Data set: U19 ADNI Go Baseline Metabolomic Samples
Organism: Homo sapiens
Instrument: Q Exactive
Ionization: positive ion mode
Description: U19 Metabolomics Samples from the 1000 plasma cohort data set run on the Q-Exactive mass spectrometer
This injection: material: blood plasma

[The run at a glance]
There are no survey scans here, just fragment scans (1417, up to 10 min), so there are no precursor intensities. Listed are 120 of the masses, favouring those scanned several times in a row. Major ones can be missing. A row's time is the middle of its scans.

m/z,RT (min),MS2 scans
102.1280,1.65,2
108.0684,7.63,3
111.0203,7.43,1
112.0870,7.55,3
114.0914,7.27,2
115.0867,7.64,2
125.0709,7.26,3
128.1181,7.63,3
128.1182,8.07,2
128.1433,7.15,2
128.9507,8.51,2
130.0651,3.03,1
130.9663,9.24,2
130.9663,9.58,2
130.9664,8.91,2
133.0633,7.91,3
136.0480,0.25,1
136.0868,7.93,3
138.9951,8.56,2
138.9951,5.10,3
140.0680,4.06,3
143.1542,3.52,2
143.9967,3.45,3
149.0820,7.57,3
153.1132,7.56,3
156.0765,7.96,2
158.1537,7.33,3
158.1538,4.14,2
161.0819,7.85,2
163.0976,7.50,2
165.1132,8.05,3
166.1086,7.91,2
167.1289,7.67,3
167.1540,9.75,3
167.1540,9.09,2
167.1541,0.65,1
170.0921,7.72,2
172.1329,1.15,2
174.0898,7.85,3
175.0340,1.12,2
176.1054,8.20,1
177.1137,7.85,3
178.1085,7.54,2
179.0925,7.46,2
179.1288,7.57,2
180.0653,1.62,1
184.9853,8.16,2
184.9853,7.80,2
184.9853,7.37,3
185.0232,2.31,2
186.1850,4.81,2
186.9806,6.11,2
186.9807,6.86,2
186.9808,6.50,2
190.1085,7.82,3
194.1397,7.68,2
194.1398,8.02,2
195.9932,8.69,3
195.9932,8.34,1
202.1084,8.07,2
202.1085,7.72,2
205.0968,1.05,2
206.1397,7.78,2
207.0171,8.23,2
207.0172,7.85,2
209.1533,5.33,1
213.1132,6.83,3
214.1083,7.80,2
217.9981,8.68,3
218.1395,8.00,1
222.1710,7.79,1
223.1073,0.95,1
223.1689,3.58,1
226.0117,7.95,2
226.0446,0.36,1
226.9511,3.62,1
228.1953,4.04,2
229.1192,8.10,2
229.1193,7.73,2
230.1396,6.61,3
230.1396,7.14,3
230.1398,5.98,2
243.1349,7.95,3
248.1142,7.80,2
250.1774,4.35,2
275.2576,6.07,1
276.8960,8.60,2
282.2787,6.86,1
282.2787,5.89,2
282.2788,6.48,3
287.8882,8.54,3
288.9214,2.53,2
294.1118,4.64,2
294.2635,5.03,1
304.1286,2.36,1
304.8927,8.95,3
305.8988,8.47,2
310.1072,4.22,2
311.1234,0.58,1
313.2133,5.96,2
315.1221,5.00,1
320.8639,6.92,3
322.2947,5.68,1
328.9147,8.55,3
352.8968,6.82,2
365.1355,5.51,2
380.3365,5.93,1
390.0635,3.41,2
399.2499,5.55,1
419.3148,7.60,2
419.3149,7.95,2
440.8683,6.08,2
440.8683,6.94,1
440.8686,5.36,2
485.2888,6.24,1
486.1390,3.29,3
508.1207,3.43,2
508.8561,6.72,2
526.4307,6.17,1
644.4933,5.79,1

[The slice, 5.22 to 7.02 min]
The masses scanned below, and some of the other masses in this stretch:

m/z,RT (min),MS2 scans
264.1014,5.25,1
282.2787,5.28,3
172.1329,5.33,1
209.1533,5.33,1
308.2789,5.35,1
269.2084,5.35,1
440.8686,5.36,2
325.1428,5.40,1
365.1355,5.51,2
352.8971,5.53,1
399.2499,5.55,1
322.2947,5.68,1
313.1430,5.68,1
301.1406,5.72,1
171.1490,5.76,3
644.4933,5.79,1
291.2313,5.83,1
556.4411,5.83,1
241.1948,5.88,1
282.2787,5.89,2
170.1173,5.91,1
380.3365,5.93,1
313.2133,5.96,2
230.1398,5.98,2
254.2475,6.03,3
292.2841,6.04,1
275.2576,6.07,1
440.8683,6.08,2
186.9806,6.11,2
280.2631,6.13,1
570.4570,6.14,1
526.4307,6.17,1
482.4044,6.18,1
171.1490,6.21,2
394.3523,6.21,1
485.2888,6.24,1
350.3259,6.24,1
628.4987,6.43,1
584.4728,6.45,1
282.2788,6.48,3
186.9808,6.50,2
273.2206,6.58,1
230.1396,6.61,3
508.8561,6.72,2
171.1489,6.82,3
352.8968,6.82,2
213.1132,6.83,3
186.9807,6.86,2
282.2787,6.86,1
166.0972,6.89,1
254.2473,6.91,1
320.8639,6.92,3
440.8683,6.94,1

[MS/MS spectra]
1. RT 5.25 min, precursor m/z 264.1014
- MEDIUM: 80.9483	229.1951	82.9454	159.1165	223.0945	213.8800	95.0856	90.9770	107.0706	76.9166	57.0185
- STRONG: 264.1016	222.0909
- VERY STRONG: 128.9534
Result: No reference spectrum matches. No formula scored well. Neutral losses: C2H2O to 222.0909. Small ions: 107.0706 C4H11O3+, 95.0856 C7H11+.

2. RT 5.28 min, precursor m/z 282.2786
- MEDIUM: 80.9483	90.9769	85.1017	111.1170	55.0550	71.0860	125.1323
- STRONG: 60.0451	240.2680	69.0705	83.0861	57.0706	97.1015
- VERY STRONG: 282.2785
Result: Ion formula C18H36NO+; adduct and structure open. Confidence 1.00.
Assigned peaks:
55.0550 C4H7+
57.0706 C4H9+
60.0451 C2H6NO+
69.0705 C5H9+
71.0860 C5H11+
83.0861 C6H11+
85.1017 C6H13+
97.1015 C7H13+
111.1170 C8H15+
125.1323 C9H17+
240.2680 C16H34N+ (C2H2O lost)
282.2785 precursor
Ranked candidates:
N-[(E)-hexadec-2-enyl]acetamide, CCCCCCCCCCCCCC=CCNC(C)=O as [M+H]+ 0.44
N-[(2S,3R)-3-hydroxyhexadecan-2-yl]acetamide, CCCCCCCCCCCCCC(O)C(C)NC(C)=O as [M+H-H2O]+ 0.08
not listed 0.48

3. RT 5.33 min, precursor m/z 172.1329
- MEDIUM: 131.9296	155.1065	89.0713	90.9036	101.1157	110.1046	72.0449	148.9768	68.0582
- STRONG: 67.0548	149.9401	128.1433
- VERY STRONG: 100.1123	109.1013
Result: Ion formula C9H18NO2+; adduct and structure open. Confidence 1.00.
Assigned peaks:
67.0548 C5H7+
109.1013 C8H13+ (CH5NO2 lost)
155.1065 C9H15O2+ (NH3 lost)

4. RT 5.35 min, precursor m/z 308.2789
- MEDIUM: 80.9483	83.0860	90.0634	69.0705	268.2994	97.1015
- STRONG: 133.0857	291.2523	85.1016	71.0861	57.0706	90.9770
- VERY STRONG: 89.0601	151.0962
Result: Tentatively 2-[2-(2-decoxyethoxy)ethoxy]ethanol, CCCCCCCCCCOCCOCCOCCO or a related isomer (C16H34O4, [M+NH4]+). Confidence 0.53.
Assigned peaks:
57.0706 C4H9+
69.0705 C5H9+
71.0861 C5H11+
83.0860 C6H11+
85.1016 C6H13+
97.1015 C7H13+
151.0962 C6H15O4+
291.2523 C16H35O4+ (NH3 lost)

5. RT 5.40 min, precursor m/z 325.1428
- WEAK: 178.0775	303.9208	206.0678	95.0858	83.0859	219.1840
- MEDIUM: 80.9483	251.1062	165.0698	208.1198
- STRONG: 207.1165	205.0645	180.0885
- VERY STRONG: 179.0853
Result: Ion formula C20H21O4+; adduct and structure open. Confidence 1.00.
Assigned peaks:
165.0698 C13H9+
179.0853 C14H11+
205.0645 C15H9O+
207.1165 C16H15+
251.1062 C17H15O2+ (C3H6O2 lost)

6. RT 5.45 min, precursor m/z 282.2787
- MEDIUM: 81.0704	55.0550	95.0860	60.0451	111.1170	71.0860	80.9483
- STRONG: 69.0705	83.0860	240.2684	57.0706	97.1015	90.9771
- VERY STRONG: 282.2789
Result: Ion formula C18H36NO+; adduct and structure open. Confidence 1.00.
Assigned peaks:
55.0550 C4H7+
57.0706 C4H9+
60.0451 C2H6NO+
69.0705 C5H9+
71.0860 C5H11+
81.0704 C6H9+
83.0860 C6H11+
95.0860 C7H11+
97.1015 C7H13+
111.1170 C8H15+
240.2684 C16H34N+ (C2H2O lost)
282.2789 precursor
Ranked candidates:
N-[(E)-hexadec-2-enyl]acetamide, CCCCCCCCCCCCCC=CCNC(C)=O as [M+H]+ 0.44
N-[(2S,3R)-3-hydroxyhexadecan-2-yl]acetamide, CCCCCCCCCCCCCC(O)C(C)NC(C)=O as [M+H-H2O]+ 0.08
not listed 0.48

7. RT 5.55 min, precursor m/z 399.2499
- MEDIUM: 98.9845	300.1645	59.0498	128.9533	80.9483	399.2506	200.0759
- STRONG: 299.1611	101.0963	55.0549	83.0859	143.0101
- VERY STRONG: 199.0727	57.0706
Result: Tri(butoxyethyl)phosphate, CCCCOCCOP(=O)(OCCOCCCC)OCCOCCCC; C18H39O7P, [M+H]+. No standard was run. Confidence 0.96. Likely class: Organic phosphoric acids and derivatives.
Assigned peaks:
55.0549 C4H7+
57.0706 C4H9+ from *CCCC
59.0498 C3H7O+
83.0859 C6H11+
98.9845 H4O4P+
101.0963 C6H13O+ from *CCOCCCC
143.0101 C2H8O5P+
199.0727 C6H16O5P+
299.1611 C12H28O6P+ from *OP(=O)(OCCOCCCC)OCCOCCCC
399.2506 precursor
Ranked candidates for C18H39O7P [M+H]+:
Tri(butoxyethyl)phosphate, CCCCOCCOP(=O)(OCCOCCCC)OCCOCCCC 0.96
not listed 0.04

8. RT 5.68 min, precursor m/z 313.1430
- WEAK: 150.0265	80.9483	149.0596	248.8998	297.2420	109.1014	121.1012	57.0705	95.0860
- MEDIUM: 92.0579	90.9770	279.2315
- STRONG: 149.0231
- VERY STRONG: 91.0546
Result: Benzyl butyl phthalate, CCCCOC(=O)c1ccccc1C(=O)OCc1ccccc1 or a close isomer (C19H20O4, [M+H]+). Confidence 0.93. Likely class: Benzene and substituted derivatives.
Assigned peaks:
91.0546 C7H7+
149.0231 C8H5O3+

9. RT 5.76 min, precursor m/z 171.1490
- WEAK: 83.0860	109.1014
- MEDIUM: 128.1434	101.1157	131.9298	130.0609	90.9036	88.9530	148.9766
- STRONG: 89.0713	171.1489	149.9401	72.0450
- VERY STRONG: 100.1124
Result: Ion C9H19N2O+, likely [M+H]+ of C9H18N2O; structure open. Confidence 0.90.
Assigned peaks:
72.0450 C3H6NO+ (C6H13N lost)
89.0713 C3H9N2O+ (C6H10 lost)
100.1124 C6H14N+ (C3H5NO lost)
128.1434 C8H18N+ (HNCO lost)
171.1489 precursor
Ranked candidates for C9H18N2O [M+H]+:
2-amino-N-cyclohexylpropanamide, CC(N)C(=O)NC1CCCCC1 0.21
not listed 0.79

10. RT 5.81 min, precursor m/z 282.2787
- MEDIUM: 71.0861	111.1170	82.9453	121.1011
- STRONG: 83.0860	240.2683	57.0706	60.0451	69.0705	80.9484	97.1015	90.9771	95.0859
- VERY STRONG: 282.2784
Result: Ion formula C18H36NO+; adduct and structure open. May be an in-source fragment. Confidence 1.00.
Assigned peaks:
57.0706 C4H9+
60.0451 C2H6NO+
69.0705 C5H9+
71.0861 C5H11+
83.0860 C6H11+
95.0859 C7H11+
97.1015 C7H13+
111.1170 C8H15+
121.1011 C9H13+
240.2683 C16H34N+ (C2H2O lost)
282.2784 precursor

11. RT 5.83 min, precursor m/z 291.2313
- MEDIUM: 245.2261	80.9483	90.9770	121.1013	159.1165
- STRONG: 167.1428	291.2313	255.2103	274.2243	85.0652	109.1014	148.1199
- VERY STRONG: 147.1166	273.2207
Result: Ion formula C19H31O2+; adduct and structure open. Confidence 1.00.
Assigned peaks:
85.0652 C5H9O+
109.1014 C8H13+
121.1013 C9H13+
147.1166 C11H15+
159.1165 C12H15+
167.1428 C11H19O+
245.2261 C18H29+ (CH2O2 lost)
255.2103 C19H27+ (2 H2O lost)
273.2207 C19H29O+ (H2O lost)
291.2313 precursor

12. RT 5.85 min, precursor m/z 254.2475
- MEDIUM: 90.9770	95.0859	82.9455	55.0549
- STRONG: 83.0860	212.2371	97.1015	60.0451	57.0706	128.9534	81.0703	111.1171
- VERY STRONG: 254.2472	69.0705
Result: Ion formula C16H32NO+; adduct and structure open. Confidence 1.00.
Assigned peaks:
55.0549 C4H7+
57.0706 C4H9+
60.0451 C2H6NO+
69.0705 C5H9+
81.0703 C6H9+
83.0860 C6H11+
95.0859 C7H11+
97.1015 C7H13+
111.1171 C8H15+
212.2371 C14H30N+ (C2H2O lost)
254.2472 precursor
Ranked candidates:
N-[(Z)-tetradec-9-enyl]acetamide, CCCCC=CCCCCCCCCNC(C)=O as [M+H]+ 0.12
N-(3-hydroxytetradecan-2-yl)acetamide, CCCCCCCCCCCC(O)C(C)NC(C)=O as [M+H-H2O]+ 0.07
not listed 0.81

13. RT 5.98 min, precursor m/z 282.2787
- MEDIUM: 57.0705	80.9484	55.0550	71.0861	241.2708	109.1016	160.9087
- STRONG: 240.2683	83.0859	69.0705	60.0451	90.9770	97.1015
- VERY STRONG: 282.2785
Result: Ion formula C18H36NO+; adduct and structure open. Confidence 1.00.
Assigned peaks:
55.0550 C4H7+
57.0705 C4H9+
60.0451 C2H6NO+
69.0705 C5H9+
71.0861 C5H11+
83.0859 C6H11+
97.1015 C7H13+
109.1016 C8H13+
240.2683 C16H34N+ (C2H2O lost)
282.2785 precursor

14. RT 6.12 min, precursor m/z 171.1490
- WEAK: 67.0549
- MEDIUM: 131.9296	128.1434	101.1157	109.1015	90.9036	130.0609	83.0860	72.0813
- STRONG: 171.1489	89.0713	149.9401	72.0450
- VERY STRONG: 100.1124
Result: Ion C9H19N2O+, likely [M+H]+ of C9H18N2O; structure open. Confidence 0.90.
Assigned peaks:
72.0450 C3H6NO+ (C6H13N lost)
72.0813 C4H10N+ (C5H9NO lost)
83.0860 C6H11+ (C3H8N2O lost)
89.0713 C3H9N2O+ (C6H10 lost)
100.1124 C6H14N+ (C3H5NO lost)
109.1015 C8H13+ (CH6N2O lost)
128.1434 C8H18N+ (HNCO lost)
171.1489 precursor
Ranked candidates for C9H18N2O [M+H]+:
2-amino-N-cyclohexylpropanamide, CC(N)C(=O)NC1CCCCC1 0.21
not listed 0.79

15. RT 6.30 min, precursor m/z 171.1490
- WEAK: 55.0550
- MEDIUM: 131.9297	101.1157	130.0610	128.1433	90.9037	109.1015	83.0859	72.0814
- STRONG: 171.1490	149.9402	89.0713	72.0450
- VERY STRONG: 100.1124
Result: Ion C9H19N2O+, likely [M+H]+ of C9H18N2O; structure open. Confidence 0.90.
Assigned peaks:
72.0450 C3H6NO+ (C6H13N lost)
72.0814 C4H10N+ (C5H9NO lost)
83.0859 C6H11+ (C3H8N2O lost)
89.0713 C3H9N2O+ (C6H10 lost)
100.1124 C6H14N+ (C3H5NO lost)
109.1015 C8H13+ (CH6N2O lost)
128.1433 C8H18N+ (HNCO lost)
171.1490 precursor
Ranked candidates for C9H18N2O [M+H]+:
2-amino-N-cyclohexylpropanamide, CC(N)C(=O)NC1CCCCC1 0.21
not listed 0.79

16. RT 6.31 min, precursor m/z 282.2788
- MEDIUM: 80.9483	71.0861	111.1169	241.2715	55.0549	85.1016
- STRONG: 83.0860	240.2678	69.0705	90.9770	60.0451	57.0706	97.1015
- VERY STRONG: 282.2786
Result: Ion formula C18H36NO+; adduct and structure open. Confidence 1.00.
Assigned peaks:
55.0549 C4H7+
57.0706 C4H9+
60.0451 C2H6NO+
69.0705 C5H9+
71.0861 C5H11+
83.0860 C6H11+
85.1016 C6H13+
97.1015 C7H13+
111.1169 C8H15+
240.2678 C16H34N+ (C2H2O lost)
282.2786 precursor
Ranked candidates:
N-[(E)-hexadec-2-enyl]acetamide, CCCCCCCCCCCCCC=CCNC(C)=O as [M+H]+ 0.44
N-[(2S,3R)-3-hydroxyhexadecan-2-yl]acetamide, CCCCCCCCCCCCCC(O)C(C)NC(C)=O as [M+H-H2O]+ 0.08
not listed 0.48

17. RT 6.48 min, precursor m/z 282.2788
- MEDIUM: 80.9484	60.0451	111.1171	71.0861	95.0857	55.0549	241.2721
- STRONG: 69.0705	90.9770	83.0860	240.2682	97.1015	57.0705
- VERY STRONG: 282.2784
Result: Ion formula C18H36NO+; adduct and structure open. Confidence 1.00.
Assigned peaks:
55.0549 C4H7+
57.0705 C4H9+
60.0451 C2H6NO+
69.0705 C5H9+
71.0861 C5H11+
83.0860 C6H11+
95.0857 C7H11+
97.1015 C7H13+
111.1171 C8H15+
240.2682 C16H34N+ (C2H2O lost)
282.2784 precursor
Ranked candidates:
N-[(E)-hexadec-2-enyl]acetamide, CCCCCCCCCCCCCC=CCNC(C)=O as [M+H]+ 0.44
N-[(2S,3R)-3-hydroxyhexadecan-2-yl]acetamide, CCCCCCCCCCCCCC(O)C(C)NC(C)=O as [M+H-H2O]+ 0.08
not listed 0.48

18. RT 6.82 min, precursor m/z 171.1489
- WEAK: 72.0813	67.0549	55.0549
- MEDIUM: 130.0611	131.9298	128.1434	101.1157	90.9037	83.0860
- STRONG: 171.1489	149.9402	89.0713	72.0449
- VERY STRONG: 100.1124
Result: Ion C9H19N2O+, likely [M+H]+ of C9H18N2O; structure open. Confidence 0.90.
Assigned peaks:
72.0449 C3H6NO+ (C6H13N lost)
83.0860 C6H11+ (C3H8N2O lost)
89.0713 C3H9N2O+ (C6H10 lost)
100.1124 C6H14N+ (C3H5NO lost)
128.1434 C8H18N+ (HNCO lost)
171.1489 precursor
Ranked candidates for C9H18N2O [M+H]+:
2-amino-N-cyclohexylpropanamide, CC(N)C(=O)NC1CCCCC1 0.21
not listed 0.79

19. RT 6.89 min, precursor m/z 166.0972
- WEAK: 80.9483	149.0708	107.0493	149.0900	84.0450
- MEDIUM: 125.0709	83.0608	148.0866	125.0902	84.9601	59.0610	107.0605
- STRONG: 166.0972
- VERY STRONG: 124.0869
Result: Ion C8H12N3O+, likely [M+H]+ of C8H11N3O; structure open. Confidence 0.86.
Assigned peaks:
59.0610 C2H7N2+
83.0608 C4H7N2+ (C4H5NO lost)
107.0605 C6H7N2+ (C2H5NO lost)
124.0869 C6H10N3+ (C2H2O lost)
125.0709 C6H9N2O+ (C2H3N lost)
148.0866 C8H10N3+ (H2O lost)
166.0972 precursor
Ranked candidates for C8H11N3O [M+H]+:
N-(2,5-dimethylpyrimidin-4-yl)acetamide, CC(=O)Nc1nc(C)ncc1C (in silico) 0.09
CC(=O)Nc1cnc(C)nc1C (in silico) 0.04
CC(=O)Nc1nc(C)cnc1C (in silico) 0.04
not listed 0.83

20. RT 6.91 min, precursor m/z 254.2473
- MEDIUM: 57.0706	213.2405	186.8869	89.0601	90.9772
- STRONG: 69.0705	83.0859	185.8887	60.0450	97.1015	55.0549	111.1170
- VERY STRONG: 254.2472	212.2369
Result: Ion formula C16H32NO+; adduct and structure open. Confidence 1.00.
Assigned peaks:
55.0549 C4H7+
57.0706 C4H9+
60.0450 C2H6NO+
69.0705 C5H9+
83.0859 C6H11+
97.1015 C7H13+
111.1170 C8H15+
212.2369 C14H30N+ (C2H2O lost)
254.2472 precursor
Ranked candidates:
N-[(Z)-tetradec-9-enyl]acetamide, CCCCC=CCCCCCCCCNC(C)=O as [M+H]+ 0.18
N-(3-hydroxytetradecan-2-yl)acetamide, CCCCCCCCCCCC(O)C(C)NC(C)=O as [M+H-H2O]+ 0.11
not listed 0.71

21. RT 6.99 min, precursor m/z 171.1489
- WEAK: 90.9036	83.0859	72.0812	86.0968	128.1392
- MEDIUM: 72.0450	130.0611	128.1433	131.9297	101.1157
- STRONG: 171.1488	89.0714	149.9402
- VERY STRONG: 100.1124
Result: Ion C9H19N2O+, likely [M+H]+ of C9H18N2O; structure open. Confidence 0.90.
Assigned peaks:
72.0450 C3H6NO+ (C6H13N lost)
89.0714 C3H9N2O+ (C6H10 lost)
100.1124 C6H14N+ (C3H5NO lost)
128.1433 C8H18N+ (HNCO lost)
171.1488 precursor
Ranked candidates for C9H18N2O [M+H]+:
2-amino-N-cyclohexylpropanamide, CC(N)C(=O)NC1CCCCC1 0.21
not listed 0.79

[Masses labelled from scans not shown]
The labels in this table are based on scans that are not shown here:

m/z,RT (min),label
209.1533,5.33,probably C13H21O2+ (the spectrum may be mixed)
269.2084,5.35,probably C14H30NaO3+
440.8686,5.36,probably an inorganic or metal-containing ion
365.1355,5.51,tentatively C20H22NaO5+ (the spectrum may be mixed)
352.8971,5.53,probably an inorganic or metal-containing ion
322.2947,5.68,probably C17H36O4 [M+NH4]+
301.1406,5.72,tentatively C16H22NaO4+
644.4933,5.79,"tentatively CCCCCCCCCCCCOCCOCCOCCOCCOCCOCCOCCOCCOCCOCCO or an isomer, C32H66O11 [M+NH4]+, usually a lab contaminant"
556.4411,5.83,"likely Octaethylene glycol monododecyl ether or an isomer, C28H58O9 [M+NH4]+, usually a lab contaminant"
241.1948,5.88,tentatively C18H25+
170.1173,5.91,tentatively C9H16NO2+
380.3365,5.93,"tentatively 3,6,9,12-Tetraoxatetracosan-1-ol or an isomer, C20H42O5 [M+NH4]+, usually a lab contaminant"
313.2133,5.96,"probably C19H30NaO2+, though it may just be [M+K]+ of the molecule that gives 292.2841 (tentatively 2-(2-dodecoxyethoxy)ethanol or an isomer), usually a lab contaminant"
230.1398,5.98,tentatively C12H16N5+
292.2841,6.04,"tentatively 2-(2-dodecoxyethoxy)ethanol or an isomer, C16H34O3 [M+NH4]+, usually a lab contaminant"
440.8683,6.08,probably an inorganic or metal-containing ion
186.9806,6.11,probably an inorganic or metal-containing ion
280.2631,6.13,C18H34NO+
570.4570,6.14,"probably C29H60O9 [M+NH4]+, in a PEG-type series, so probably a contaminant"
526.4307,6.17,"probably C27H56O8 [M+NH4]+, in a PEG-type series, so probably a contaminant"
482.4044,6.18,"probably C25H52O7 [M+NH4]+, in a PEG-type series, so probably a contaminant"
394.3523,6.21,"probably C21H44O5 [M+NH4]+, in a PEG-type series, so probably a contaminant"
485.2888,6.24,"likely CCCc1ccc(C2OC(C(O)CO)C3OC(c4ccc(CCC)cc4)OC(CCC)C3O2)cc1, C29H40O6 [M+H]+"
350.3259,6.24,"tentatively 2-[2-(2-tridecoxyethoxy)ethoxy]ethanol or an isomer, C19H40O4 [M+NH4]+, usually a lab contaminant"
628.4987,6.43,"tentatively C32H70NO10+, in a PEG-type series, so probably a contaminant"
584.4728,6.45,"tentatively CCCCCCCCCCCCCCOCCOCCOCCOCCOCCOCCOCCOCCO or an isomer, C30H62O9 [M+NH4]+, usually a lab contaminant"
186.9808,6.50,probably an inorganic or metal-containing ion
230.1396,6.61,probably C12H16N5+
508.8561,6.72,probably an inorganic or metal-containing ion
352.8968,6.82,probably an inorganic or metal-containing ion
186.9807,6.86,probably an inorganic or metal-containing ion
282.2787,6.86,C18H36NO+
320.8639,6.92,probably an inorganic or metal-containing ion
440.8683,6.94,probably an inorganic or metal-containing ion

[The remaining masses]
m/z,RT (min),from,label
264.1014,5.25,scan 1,unknown
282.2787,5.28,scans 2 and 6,C18H36NO+
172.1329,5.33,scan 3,C9H18NO2+
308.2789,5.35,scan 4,"tentatively 2-[2-(2-decoxyethoxy)ethoxy]ethanol or an isomer, C16H34O4 [M+NH4]+, usually a lab contaminant"
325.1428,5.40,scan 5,C20H21O4+
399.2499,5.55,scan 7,"Tri(butoxyethyl)phosphate, C18H39O7P [M+H]+, usually a lab contaminant"
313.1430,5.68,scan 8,"Benzyl butyl phthalate or an isomer, C19H20O4 [M+H]+, usually a lab contaminant"
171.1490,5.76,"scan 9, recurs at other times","probably C9H18N2O [M+H]+ (perhaps background, or a peak's tail)"
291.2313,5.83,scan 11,C19H31O2+
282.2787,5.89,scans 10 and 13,C18H36NO+
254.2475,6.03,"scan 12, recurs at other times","C16H32NO+ (perhaps background, or a peak's tail)"
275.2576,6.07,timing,"probably [M+H]+ of the molecule that gives 292.2841 (tentatively 2-(2-dodecoxyethoxy)ethanol or an isomer), usually a lab contaminant"
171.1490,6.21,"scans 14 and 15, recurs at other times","probably C9H18N2O [M+H]+ (perhaps background, or a peak's tail)"
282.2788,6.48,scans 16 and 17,C18H36NO+
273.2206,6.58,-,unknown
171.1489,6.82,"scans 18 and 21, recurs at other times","probably C9H18N2O [M+H]+ (perhaps background, or a peak's tail)"
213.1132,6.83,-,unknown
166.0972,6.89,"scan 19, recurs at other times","probably C8H11N3O [M+H]+ (perhaps background, or a peak's tail)"
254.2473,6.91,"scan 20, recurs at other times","C16H32NO+ (perhaps background, or a peak's tail)"

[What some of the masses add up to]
- At 6.04 min, 2 masses probably come from one molecule, tentatively 2-(2-dodecoxyethoxy)ethanol or an isomer (C16H34O3), usually a lab contaminant: 292.2841 [M+NH4]+ and 275.2576 [M+H]+.